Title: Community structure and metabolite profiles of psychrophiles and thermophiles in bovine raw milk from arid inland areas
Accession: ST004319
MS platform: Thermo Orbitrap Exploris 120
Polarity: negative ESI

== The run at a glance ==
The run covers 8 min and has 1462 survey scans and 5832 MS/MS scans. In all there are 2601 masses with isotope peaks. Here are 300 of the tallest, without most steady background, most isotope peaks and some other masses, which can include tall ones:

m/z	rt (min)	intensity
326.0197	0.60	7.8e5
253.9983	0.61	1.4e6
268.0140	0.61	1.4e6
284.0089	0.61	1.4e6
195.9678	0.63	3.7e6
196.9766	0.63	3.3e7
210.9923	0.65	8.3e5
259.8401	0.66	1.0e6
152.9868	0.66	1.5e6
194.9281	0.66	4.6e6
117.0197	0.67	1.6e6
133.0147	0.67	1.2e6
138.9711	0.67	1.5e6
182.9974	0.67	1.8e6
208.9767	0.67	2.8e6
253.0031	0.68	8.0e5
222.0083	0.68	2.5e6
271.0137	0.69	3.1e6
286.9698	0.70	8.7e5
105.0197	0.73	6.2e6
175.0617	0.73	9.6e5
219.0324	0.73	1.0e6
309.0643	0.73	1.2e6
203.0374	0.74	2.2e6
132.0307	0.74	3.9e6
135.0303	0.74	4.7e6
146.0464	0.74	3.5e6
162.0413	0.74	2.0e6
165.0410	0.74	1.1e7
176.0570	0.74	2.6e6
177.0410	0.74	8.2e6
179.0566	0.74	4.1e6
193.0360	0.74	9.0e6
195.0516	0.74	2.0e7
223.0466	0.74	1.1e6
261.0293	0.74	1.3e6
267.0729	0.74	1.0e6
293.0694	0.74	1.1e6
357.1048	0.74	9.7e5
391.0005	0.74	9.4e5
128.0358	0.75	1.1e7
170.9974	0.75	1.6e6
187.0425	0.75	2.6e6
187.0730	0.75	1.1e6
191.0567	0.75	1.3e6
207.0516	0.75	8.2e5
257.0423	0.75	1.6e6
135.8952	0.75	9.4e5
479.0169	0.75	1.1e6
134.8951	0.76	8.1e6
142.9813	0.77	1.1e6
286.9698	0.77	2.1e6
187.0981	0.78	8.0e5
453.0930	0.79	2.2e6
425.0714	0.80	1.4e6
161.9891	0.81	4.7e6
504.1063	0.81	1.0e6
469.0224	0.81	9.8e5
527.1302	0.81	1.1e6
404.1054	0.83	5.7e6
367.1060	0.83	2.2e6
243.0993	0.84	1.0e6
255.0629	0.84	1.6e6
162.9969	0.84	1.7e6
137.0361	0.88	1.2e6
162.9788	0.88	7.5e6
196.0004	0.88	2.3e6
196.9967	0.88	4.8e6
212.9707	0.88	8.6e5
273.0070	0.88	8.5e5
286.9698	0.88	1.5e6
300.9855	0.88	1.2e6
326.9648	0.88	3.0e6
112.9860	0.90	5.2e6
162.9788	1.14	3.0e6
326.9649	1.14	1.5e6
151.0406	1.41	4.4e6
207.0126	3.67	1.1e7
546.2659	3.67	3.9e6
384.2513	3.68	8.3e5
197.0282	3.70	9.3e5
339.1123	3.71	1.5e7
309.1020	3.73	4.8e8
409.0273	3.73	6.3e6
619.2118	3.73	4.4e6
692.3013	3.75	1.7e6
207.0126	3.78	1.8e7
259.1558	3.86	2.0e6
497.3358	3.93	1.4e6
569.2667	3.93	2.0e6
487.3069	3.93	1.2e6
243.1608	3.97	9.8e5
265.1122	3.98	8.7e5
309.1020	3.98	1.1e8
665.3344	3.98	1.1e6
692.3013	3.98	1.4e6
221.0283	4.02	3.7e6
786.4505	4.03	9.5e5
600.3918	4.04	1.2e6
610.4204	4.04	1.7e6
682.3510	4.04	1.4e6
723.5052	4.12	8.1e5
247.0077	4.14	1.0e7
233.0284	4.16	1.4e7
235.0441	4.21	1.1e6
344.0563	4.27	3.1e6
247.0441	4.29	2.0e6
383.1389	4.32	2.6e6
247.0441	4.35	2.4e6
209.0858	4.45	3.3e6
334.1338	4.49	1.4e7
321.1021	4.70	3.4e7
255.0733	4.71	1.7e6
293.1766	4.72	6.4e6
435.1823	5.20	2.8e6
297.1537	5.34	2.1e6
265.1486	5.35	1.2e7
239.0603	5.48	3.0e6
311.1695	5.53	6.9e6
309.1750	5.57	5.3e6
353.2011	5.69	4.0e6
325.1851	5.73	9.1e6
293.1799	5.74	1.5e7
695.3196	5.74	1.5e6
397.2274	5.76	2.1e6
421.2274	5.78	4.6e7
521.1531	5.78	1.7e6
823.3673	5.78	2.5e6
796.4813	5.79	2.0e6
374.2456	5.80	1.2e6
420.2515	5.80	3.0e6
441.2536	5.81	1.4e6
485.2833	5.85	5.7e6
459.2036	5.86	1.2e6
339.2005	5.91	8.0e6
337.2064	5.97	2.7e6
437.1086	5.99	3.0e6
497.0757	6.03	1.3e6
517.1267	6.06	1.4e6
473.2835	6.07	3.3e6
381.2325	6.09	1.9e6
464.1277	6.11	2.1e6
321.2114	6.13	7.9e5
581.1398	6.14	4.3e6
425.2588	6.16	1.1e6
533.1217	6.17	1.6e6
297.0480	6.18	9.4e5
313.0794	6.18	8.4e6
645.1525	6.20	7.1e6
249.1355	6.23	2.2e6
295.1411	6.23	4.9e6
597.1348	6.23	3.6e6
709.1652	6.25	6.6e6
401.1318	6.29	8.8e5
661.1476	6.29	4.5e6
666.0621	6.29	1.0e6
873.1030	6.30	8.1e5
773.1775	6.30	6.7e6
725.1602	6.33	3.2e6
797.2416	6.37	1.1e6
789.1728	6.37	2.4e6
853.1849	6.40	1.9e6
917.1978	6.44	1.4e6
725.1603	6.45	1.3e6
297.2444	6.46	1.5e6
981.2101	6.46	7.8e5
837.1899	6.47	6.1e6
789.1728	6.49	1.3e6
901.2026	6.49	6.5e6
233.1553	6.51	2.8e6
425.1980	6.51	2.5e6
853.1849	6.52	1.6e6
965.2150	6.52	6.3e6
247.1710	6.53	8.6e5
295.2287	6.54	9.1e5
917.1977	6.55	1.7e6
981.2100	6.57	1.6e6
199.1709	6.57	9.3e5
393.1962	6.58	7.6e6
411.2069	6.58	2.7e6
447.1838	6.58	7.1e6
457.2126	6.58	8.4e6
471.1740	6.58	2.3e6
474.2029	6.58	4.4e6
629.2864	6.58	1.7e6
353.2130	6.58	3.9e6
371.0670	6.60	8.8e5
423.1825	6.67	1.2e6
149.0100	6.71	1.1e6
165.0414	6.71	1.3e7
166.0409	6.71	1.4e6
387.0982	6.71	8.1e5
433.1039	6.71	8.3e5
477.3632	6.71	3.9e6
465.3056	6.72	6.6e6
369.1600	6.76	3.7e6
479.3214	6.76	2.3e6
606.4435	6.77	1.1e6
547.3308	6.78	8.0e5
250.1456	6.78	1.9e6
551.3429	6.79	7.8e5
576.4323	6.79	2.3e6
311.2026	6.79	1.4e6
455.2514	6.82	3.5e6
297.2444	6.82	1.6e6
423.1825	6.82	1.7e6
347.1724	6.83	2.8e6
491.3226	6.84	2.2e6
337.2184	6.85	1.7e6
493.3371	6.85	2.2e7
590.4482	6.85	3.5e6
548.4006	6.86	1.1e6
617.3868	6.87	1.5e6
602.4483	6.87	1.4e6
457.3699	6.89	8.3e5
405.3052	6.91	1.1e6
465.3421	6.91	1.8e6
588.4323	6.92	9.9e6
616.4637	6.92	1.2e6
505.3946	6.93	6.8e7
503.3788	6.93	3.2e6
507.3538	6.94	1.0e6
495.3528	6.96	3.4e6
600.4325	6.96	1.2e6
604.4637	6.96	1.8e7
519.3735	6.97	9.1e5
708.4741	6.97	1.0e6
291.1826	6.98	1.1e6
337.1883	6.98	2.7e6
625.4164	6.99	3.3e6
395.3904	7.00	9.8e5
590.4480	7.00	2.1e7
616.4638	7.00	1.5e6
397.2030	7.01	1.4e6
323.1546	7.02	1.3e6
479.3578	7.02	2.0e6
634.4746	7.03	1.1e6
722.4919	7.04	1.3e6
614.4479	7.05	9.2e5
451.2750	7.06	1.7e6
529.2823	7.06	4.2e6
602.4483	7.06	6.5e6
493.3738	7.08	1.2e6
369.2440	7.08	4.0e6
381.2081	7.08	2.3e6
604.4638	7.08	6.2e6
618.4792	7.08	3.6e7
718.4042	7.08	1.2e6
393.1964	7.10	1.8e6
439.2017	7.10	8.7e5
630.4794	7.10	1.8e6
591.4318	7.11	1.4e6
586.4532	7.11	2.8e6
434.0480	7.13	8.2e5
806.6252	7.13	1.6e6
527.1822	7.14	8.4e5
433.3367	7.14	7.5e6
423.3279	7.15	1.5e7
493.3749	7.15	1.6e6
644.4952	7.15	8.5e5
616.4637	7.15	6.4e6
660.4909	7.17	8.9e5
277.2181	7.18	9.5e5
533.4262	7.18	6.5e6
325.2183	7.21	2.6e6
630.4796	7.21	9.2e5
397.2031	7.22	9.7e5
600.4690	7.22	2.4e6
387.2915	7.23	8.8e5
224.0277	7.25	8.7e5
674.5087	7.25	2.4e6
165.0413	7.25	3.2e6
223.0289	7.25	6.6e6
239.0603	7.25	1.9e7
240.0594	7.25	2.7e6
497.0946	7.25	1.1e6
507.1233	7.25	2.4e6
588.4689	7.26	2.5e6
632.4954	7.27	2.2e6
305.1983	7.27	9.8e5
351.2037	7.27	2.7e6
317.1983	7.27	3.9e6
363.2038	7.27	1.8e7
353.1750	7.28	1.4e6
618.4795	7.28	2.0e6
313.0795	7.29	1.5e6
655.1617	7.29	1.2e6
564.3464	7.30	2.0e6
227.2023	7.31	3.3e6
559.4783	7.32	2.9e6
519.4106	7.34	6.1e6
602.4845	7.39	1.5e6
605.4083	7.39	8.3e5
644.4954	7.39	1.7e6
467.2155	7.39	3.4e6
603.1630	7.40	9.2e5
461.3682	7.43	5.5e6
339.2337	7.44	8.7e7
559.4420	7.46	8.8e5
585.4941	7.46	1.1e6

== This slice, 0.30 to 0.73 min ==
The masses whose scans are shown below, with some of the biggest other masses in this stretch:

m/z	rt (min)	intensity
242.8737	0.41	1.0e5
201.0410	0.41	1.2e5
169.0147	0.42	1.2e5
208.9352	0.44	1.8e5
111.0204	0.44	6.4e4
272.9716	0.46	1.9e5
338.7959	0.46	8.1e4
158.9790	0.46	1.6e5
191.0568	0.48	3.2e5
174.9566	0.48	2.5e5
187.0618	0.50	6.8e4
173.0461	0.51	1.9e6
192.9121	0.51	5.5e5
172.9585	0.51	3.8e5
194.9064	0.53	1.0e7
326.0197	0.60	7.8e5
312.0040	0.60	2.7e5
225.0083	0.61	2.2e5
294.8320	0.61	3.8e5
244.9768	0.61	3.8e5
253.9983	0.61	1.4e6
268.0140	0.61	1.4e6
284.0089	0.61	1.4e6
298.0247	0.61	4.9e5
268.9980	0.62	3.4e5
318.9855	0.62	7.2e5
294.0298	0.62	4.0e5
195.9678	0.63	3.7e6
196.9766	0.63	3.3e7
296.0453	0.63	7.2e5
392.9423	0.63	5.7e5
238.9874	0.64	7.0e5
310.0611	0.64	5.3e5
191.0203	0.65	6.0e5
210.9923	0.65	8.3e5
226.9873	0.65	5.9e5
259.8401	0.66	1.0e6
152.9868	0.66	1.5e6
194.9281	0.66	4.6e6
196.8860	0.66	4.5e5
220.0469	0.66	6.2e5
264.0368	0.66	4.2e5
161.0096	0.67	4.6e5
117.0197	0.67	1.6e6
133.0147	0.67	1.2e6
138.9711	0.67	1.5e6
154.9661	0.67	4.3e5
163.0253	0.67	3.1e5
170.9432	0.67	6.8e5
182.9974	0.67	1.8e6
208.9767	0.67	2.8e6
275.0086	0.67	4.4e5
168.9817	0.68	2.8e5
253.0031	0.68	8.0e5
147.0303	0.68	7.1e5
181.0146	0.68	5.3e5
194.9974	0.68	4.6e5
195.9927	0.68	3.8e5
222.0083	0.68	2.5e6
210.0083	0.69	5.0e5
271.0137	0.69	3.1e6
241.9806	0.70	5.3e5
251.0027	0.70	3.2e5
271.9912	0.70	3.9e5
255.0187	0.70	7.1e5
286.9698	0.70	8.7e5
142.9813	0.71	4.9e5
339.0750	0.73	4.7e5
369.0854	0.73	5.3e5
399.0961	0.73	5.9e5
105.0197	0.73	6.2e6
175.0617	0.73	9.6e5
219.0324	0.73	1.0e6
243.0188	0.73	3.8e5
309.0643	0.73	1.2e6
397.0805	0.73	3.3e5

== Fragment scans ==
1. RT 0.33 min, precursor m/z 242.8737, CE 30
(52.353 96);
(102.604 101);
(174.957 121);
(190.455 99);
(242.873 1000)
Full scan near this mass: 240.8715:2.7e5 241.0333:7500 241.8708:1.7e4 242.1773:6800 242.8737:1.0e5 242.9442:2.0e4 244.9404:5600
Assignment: Reads as inorganic or metal-containing ion. This scan alone may not settle the call. (p = 0.78)

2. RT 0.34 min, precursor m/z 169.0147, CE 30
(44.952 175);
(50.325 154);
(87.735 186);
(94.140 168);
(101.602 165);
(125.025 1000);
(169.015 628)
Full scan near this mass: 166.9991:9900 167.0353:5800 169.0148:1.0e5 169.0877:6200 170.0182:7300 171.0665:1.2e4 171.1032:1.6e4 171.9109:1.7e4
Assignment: Ion formula C7H5O5-; adduct and structure open. This scan alone may not settle the call. (p = 0.98).
Fragment ions:
  125.025 = C6H5O3- (CO2 lost)
  169.015 = precursor

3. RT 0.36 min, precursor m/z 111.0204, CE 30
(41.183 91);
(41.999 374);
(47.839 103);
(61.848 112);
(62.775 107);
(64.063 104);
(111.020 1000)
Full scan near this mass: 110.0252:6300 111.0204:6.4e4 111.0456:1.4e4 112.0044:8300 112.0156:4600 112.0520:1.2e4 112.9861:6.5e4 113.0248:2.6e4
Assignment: Ion formula C4H3N2O2-; adduct and structure open. This scan alone may not settle the call.

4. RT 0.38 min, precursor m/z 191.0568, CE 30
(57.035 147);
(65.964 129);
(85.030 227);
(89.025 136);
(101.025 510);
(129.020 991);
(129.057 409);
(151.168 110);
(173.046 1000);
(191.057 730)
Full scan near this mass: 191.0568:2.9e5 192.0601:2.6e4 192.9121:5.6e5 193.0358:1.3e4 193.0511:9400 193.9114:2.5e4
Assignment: Ion formula C7H11O6-; adduct and structure open. (p = 1.00).
Fragment ions:
  57.035 = C3H5O-
  85.030 = C4H5O2-
  89.025 = C3H5O3-
  101.025 = C4H5O3- (C3H6O3 lost)
  129.020 = C5H5O4- (C2H6O2 lost)
  129.057 = C6H9O3- (CH2O3 lost)
  173.046 = C7H9O5- (H2O lost)
  191.057 = precursor

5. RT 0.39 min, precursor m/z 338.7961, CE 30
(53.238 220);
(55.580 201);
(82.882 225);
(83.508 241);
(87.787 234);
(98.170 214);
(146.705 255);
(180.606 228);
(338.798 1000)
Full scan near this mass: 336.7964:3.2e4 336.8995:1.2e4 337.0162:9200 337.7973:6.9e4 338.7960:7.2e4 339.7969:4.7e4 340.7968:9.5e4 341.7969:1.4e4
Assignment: Reads as inorganic or metal-containing ion. This scan alone may not settle the call. (p = 0.78)

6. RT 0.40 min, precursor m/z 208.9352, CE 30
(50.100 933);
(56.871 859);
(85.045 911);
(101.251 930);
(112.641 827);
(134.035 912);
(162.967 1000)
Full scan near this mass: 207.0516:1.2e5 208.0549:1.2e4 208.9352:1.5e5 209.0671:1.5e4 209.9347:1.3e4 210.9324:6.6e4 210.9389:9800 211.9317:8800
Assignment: Tentative composition C5H3Cl2N2OS-. This scan alone may not settle the call. Some main peaks are unassigned, so the spectrum may be mixed.

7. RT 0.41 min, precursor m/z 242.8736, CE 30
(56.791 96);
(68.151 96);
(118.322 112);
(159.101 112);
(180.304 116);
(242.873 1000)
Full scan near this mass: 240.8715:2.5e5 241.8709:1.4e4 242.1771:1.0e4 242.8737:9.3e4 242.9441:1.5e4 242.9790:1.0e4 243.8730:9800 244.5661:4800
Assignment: Reads as inorganic or metal-containing ion. This scan alone may not settle the call. (p = 0.78)

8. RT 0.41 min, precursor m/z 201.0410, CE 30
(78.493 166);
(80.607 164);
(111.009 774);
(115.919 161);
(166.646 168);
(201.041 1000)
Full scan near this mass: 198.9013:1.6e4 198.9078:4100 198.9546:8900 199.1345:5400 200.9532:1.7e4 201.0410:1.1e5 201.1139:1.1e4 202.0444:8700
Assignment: Ion formula C8H9O6-; adduct and structure open. This scan alone may not settle the call. (p = 0.95).
Fragment ions:
  111.009 = C5H3O3- (C3H6O3 lost)
  201.041 = precursor
Ranked candidates for C8H10O6 [M-H]-:
  6,9-dihydroxy-2,3,6,9-tetrahydro-1,4-dioxecine-5,10-dione, O=C1OCCOC(=O)C(O)C=CC1O, p=0.21
  2-[2-(2-ethoxy-2-oxoethyl)-3-oxooxiran-2-yl]acetic acid, CCOC(=O)CC1(CC(=O)O)OC1=O, p=0.03
  not listed, p=0.76

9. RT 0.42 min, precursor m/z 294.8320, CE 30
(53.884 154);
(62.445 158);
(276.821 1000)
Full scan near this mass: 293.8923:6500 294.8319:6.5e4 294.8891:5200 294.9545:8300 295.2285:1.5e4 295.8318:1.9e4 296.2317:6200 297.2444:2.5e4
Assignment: Reads as inorganic or metal-containing ion. This scan alone may not settle the call. (p = 0.78)

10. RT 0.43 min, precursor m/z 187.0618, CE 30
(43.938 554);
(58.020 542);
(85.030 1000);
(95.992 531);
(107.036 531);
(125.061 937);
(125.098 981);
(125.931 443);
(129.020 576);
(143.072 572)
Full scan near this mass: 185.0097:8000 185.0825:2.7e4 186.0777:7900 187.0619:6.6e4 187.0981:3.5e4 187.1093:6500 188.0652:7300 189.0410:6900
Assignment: Ion formula C8H11O5-; adduct and structure open. (p = 0.91).
Fragment ions:
  85.030 = C4H5O2-
  107.036 = C3H7O4- (C5H4O lost)
  125.061 = C7H9O2- (CH2O3 lost)
  129.020 = C5H5O4- (C3H6O lost)
  143.072 = C7H11O3- (CO2 lost)
Ranked candidates for C8H12O5 [M-H]-:
  2-[(2S,5R)-5-(carboxymethyl)oxolan-2-yl]acetic acid, O=C(O)CC1CCC(CC(=O)O)O1, p=0.11
  CC1(C)OC2C(=O)OC(CO)C2O1, p=0.05
  not listed, p=0.84

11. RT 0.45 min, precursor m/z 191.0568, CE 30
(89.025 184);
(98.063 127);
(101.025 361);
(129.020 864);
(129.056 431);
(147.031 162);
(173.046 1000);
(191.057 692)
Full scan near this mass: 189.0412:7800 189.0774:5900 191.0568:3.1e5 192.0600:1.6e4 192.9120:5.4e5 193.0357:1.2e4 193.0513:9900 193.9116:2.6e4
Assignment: Ion formula C7H11O6-; adduct and structure open. (p = 1.00).
Fragment ions:
  89.025 = C3H5O3-
  101.025 = C4H5O3- (C3H6O3 lost)
  129.020 = C5H5O4- (C2H6O2 lost)
  129.056 = C6H9O3- (CH2O3 lost)
  147.031 = C5H7O5- (C2H4O lost)
  173.046 = C7H9O5- (H2O lost)
  191.057 = precursor

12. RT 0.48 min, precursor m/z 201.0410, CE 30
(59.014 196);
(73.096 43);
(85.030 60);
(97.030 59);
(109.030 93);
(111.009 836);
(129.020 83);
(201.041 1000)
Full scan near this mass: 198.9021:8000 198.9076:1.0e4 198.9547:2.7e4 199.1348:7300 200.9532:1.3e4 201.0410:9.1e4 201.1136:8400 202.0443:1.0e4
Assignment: Ion formula C8H9O6-; adduct and structure open. (p = 1.00).
Fragment ions:
  59.014 = C2H3O2-
  85.030 = C4H5O2-
  97.030 = C5H5O2-
  109.030 = C6H5O2- (C2H4O4 lost)
  111.009 = C5H3O3- (C3H6O3 lost)
  129.020 = C5H5O4- (C3H4O2 lost)
  201.041 = precursor

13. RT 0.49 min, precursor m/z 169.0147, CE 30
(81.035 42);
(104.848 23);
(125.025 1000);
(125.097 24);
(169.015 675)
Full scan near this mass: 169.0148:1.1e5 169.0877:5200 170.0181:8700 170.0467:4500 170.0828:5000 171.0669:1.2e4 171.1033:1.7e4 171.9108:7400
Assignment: Ion C7H5O5-, likely [M-H]- of C7H6O5; structure open. (p = 0.99).
Fragment ions:
  81.035 = C5H5O- (C2O4 lost)
  125.025 = C6H5O3- (CO2 lost)
  169.015 = precursor

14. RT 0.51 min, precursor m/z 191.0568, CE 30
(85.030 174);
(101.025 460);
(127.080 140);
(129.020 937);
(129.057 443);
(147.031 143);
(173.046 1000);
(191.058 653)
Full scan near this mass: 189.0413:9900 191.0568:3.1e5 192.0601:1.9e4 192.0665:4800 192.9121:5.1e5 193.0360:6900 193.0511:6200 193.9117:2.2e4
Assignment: Ion formula C7H11O6-; adduct and structure open. (p = 1.00).
Fragment ions:
  85.030 = C4H5O2-
  101.025 = C4H5O3- (C3H6O3 lost)
  129.020 = C5H5O4- (C2H6O2 lost)
  129.057 = C6H9O3- (CH2O3 lost)
  147.031 = C5H7O5- (C2H4O lost)
  173.046 = C7H9O5- (H2O lost)
  191.058 = precursor

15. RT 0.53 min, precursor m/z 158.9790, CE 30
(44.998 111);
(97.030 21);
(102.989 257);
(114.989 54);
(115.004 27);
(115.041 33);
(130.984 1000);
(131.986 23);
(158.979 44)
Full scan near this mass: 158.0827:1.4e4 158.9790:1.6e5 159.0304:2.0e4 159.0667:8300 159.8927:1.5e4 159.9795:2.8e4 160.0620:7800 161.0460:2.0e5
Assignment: Likely magnesium adduct ion: MgC3H3O6-. (p = 0.86)

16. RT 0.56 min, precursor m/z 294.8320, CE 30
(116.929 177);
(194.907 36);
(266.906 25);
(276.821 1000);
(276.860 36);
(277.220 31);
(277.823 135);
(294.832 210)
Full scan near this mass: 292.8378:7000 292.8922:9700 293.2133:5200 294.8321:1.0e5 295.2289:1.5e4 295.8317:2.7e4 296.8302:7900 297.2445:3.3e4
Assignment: Reads as inorganic or metal-containing ion. (p = 0.80)

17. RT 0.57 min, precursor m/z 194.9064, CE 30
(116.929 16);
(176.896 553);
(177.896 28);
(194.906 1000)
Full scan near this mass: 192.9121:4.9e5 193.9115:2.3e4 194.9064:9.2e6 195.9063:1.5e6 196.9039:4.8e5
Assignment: Reads as inorganic or metal-containing ion. (p = 0.80)

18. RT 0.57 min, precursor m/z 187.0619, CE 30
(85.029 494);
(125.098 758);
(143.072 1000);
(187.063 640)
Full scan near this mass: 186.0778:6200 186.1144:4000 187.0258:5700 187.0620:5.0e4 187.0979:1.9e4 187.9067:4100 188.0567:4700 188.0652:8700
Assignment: Ion formula C8H11O5-; adduct and structure open. (p = 0.98).
Fragment ions:
  85.029 = C4H5O2-
  143.072 = C7H11O3- (CO2 lost)
  187.063 = precursor

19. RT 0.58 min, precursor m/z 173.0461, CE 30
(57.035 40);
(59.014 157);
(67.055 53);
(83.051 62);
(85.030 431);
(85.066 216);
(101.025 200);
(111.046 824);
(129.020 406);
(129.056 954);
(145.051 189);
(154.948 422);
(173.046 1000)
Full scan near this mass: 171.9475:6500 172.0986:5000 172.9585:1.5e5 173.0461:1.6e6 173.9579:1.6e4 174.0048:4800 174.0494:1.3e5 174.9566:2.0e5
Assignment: Ion formula C7H9O5-; adduct and structure open. (p = 1.00).
Fragment ions:
  57.035 = C3H5O-
  59.014 = C2H3O2-
  67.055 = C5H7-
  83.051 = C5H7O- (C2H2O4 lost)
  85.030 = C4H5O2- (C3H4O3 lost)
  85.066 = C5H9O- (C2O4 lost)
  101.025 = C4H5O3- (C3H4O2 lost)
  111.046 = C6H7O2- (CH2O3 lost)
  129.020 = C5H5O4- (C2H4O lost)
  129.056 = C6H9O3- (CO2 lost)
  145.051 = C6H9O4- (CO lost)
  173.046 = precursor

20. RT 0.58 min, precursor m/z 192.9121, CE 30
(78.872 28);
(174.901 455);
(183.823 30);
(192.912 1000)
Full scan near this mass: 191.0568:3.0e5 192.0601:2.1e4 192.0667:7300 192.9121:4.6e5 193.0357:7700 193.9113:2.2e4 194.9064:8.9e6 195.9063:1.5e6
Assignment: Reads as inorganic or metal-containing ion. This scan alone may not settle the call. (p = 0.78)

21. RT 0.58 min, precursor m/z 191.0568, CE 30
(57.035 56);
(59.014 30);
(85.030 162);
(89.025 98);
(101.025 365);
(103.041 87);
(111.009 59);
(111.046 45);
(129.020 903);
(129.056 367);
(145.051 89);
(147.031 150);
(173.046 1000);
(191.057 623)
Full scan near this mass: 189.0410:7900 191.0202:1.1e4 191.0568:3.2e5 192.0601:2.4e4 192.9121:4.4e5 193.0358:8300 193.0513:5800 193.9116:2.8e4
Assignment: Ion formula C7H11O6-; adduct and structure open. (p = 1.00).
Fragment ions:
  57.035 = C3H5O-
  85.030 = C4H5O2-
  89.025 = C3H5O3-
  101.025 = C4H5O3- (C3H6O3 lost)
  103.041 = C4H7O3- (C3H4O3 lost)
  111.009 = C5H3O3-
  111.046 = C6H7O2- (CH4O4 lost)
  129.020 = C5H5O4- (C2H6O2 lost)
  129.056 = C6H9O3- (CH2O3 lost)
  145.051 = C6H9O4- (CH2O2 lost)
  147.031 = C5H7O5- (C2H4O lost)
  173.046 = C7H9O5- (H2O lost)
  191.057 = precursor

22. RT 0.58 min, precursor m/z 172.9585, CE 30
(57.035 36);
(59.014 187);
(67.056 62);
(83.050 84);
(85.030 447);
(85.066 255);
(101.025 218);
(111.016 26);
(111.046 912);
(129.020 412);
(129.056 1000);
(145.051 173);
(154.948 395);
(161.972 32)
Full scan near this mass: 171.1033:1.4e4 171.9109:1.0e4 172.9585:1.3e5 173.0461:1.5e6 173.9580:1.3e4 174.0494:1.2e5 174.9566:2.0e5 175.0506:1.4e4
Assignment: Tentative composition C5H2ClN2OS-. May be an in-source fragment. Some main peaks are unassigned, so the spectrum may be mixed. The spectrum may be mixed.

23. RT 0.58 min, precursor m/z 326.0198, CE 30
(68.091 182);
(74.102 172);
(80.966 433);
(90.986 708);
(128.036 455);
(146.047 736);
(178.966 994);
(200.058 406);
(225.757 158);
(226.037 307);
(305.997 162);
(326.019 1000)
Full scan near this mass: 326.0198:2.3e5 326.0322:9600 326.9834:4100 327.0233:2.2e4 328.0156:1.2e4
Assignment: Candidate ion formulas, none certain: C9H12NO10S- 0.59. If right, neutral C9H13NO10S, [M-H]-. If C9H12NO10S-: fragments: 226.037 C9H8NO6-, 200.058 C8H10NO5-, 178.966 C4H3O6S-, 146.047 C5H8NO4-, 128.036 C5H6NO3-, 90.986 C2H3O2S-, 80.966 HO3S-.

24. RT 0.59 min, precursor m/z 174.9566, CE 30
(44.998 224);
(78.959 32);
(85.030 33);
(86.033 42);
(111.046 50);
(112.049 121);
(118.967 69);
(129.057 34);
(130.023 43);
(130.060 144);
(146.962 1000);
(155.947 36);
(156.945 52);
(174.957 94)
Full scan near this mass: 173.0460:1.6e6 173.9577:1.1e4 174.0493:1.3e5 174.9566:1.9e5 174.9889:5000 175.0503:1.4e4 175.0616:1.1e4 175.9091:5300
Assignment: Tentative composition CH5O6P2-. This scan alone may not settle the call. (p = 0.67).
Fragment ions:
  44.998 = CHO2-
  146.962 = H5O5P2- (CO lost)
  174.957 = precursor
Ranked candidates for CH6O6P2 [M-H]-:
  Medronic acid, O=P(O)(O)CP(=O)(O)O, p=0.32
  not listed, p=0.68

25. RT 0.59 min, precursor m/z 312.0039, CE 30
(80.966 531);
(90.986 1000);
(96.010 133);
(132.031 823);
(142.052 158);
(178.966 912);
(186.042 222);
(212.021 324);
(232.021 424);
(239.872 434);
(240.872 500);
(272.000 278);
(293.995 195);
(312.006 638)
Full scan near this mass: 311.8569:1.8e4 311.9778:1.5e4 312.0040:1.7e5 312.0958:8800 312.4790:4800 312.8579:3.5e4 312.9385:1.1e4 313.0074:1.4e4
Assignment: Neutral losses: H2O to 293.995. Candidate ion formulas, none certain: C8H10NO10S- 0.51. If right, neutral C8H11NO10S, [M-H]-. If C8H10NO10S-: fragment formulas: 293.995 C8H8NO9S-, 212.021 C8H6NO6-, 186.042 C7H8NO5-, 178.966 C4H3O6S-, 142.052 C6H8NO3-, 132.031 C4H6NO4-, 96.010 C4H2NO2-, 90.986 C2H3O2S-, 80.966 HO3S-.

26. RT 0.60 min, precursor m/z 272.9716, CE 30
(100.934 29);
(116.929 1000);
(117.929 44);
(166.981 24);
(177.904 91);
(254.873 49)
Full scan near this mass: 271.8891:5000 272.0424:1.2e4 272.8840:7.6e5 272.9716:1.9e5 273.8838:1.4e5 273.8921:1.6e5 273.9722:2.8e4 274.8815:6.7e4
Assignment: Reads as inorganic or metal-containing ion. (p = 0.80) The spectrum may be mixed.

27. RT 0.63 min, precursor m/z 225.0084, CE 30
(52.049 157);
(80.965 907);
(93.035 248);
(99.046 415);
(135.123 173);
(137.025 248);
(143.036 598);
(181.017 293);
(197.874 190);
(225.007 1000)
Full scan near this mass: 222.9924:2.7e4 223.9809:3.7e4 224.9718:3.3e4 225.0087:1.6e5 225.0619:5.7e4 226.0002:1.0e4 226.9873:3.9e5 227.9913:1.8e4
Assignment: Ion C6H9O7S-, likely [M-H]- of C6H10O7S; structure open. (p = 0.85).
Fragment ions:
  80.965 = HO3S-
  93.035 = C6H5O-
  99.046 = C5H7O2-
  143.036 = C6H7O4- (H2O3S lost)
  225.007 = precursor
Ranked candidates for C6H10O7S [M-H]-:
  2-(sulfomethyl)pentanedioic acid, O=C(O)CCC(CS(=O)(=O)O)C(=O)O, p=0.13
  2-ethyl-2-sulfobutanedioic acid, CCC(CC(=O)O)(C(=O)O)S(=O)(=O)O, p=0.07
  3-sulfohexanedioic acid, O=C(O)CCC(CC(=O)O)S(=O)(=O)O, p=0.04
  not listed, p=0.76

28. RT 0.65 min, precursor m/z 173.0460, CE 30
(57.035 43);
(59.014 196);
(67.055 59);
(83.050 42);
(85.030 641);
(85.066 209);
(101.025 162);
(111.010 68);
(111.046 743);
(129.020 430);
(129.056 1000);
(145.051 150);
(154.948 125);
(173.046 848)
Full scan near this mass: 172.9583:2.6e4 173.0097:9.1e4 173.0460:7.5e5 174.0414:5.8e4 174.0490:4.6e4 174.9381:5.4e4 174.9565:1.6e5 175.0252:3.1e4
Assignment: Ion formula C7H9O5-; adduct and structure open. (p = 1.00).
Fragment ions:
  57.035 = C3H5O-
  59.014 = C2H3O2-
  67.055 = C5H7-
  83.050 = C5H7O- (C2H2O4 lost)
  85.030 = C4H5O2- (C3H4O3 lost)
  85.066 = C5H9O- (C2O4 lost)
  101.025 = C4H5O3- (C3H4O2 lost)
  111.010 = C5H3O3- (C2H6O2 lost)
  111.046 = C6H7O2- (CH2O3 lost)
  129.020 = C5H5O4- (C2H4O lost)
  129.056 = C6H9O3- (CO2 lost)
  145.051 = C6H9O4- (CO lost)
  173.046 = precursor

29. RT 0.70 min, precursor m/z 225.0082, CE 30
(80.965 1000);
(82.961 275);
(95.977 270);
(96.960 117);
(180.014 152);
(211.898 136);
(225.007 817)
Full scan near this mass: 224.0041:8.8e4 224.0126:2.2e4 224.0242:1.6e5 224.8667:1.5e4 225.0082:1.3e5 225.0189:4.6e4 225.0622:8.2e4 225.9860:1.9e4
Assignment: Ion formula C6H9O7S-; adduct and structure open. This scan alone may not settle the call. (p = 0.93) The spectrum may be mixed.
Fragment ions:
  80.965 = HO3S-
  96.960 = HO4S-
  225.007 = precursor

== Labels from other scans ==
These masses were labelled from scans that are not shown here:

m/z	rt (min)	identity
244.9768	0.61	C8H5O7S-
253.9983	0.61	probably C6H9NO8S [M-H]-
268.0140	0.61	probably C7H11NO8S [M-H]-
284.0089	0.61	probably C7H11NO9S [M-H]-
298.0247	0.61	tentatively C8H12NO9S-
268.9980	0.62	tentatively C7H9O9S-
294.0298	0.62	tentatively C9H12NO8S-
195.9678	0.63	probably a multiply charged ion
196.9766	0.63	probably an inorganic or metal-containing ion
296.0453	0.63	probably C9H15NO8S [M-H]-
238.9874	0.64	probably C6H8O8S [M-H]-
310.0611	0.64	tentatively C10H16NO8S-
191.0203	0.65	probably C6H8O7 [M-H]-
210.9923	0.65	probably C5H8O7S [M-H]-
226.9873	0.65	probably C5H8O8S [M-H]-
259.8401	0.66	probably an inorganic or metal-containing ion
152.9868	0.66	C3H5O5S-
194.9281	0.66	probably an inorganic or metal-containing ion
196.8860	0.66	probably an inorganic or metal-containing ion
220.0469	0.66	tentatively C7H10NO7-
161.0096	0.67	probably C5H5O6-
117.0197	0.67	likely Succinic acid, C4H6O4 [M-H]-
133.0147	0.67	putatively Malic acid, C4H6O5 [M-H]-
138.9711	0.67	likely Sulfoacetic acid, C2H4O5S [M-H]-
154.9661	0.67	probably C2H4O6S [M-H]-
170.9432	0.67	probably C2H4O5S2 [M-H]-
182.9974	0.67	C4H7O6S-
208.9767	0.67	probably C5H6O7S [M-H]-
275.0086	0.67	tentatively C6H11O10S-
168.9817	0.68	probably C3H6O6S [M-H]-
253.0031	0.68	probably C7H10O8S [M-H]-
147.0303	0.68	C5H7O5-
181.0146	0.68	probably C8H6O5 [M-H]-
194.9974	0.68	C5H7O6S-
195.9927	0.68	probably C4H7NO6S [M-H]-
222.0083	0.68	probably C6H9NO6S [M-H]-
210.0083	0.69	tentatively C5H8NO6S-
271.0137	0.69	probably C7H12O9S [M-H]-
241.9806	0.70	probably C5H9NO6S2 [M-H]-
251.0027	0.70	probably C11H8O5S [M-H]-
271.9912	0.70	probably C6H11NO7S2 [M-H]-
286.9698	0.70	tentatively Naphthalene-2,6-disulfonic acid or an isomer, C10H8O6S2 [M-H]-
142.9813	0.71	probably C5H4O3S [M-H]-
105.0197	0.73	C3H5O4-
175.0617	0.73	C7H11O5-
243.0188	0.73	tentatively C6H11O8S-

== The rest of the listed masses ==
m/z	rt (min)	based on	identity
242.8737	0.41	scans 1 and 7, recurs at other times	probably an inorganic or metal-containing ion (perhaps background, or a peak's tail)
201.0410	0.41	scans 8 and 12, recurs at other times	probably C8H9O6- (perhaps background, or a peak's tail)
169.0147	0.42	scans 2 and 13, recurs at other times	probably C7H6O5 [M-H]- (perhaps background, or a peak's tail)
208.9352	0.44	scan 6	tentatively C5H3Cl2N2OS- (the spectrum may be mixed)
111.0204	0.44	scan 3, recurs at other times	probably C4H3N2O2- (perhaps background, or a peak's tail)
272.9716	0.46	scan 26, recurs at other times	probably an inorganic or metal-containing ion (perhaps background, or a peak's tail)
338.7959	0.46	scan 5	probably an inorganic or metal-containing ion
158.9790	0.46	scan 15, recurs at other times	probably a magnesium adduct ion (perhaps background, or a peak's tail)
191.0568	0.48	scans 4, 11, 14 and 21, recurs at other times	C7H11O6- (perhaps background, or a peak's tail)
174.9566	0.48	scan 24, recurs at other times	tentatively CH5O6P2- (perhaps background, or a peak's tail)
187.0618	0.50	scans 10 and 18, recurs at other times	C8H11O5- (perhaps background, or a peak's tail)
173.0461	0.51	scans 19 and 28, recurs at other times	C7H9O5- (perhaps background, or a peak's tail)
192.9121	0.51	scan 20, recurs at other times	probably an inorganic or metal-containing ion (perhaps background, or a peak's tail)
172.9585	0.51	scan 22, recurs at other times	tentatively C5H2ClN2OS- (the spectrum may be mixed) (perhaps background, or a peak's tail)
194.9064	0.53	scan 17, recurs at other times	probably an inorganic or metal-containing ion (perhaps background, or a peak's tail)
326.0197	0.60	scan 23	not assigned
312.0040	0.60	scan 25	not assigned
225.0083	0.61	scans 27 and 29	probably C6H10O7S [M-H]-
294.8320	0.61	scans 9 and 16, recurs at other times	probably an inorganic or metal-containing ion (perhaps background, or a peak's tail)
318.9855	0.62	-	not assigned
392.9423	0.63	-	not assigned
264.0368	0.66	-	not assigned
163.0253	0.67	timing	probably [M+HCOO]- of the molecule that gives 117.0197 (likely Succinic acid)
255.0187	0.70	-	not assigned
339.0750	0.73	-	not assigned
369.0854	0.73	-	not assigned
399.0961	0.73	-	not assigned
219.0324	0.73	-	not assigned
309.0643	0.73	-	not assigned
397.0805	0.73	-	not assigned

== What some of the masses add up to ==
- At 0.67 min, 2 masses probably come from one molecule, likely Succinic acid (C4H6O4): 117.0197 [M-H]- and 163.0253 [M+HCOO]-.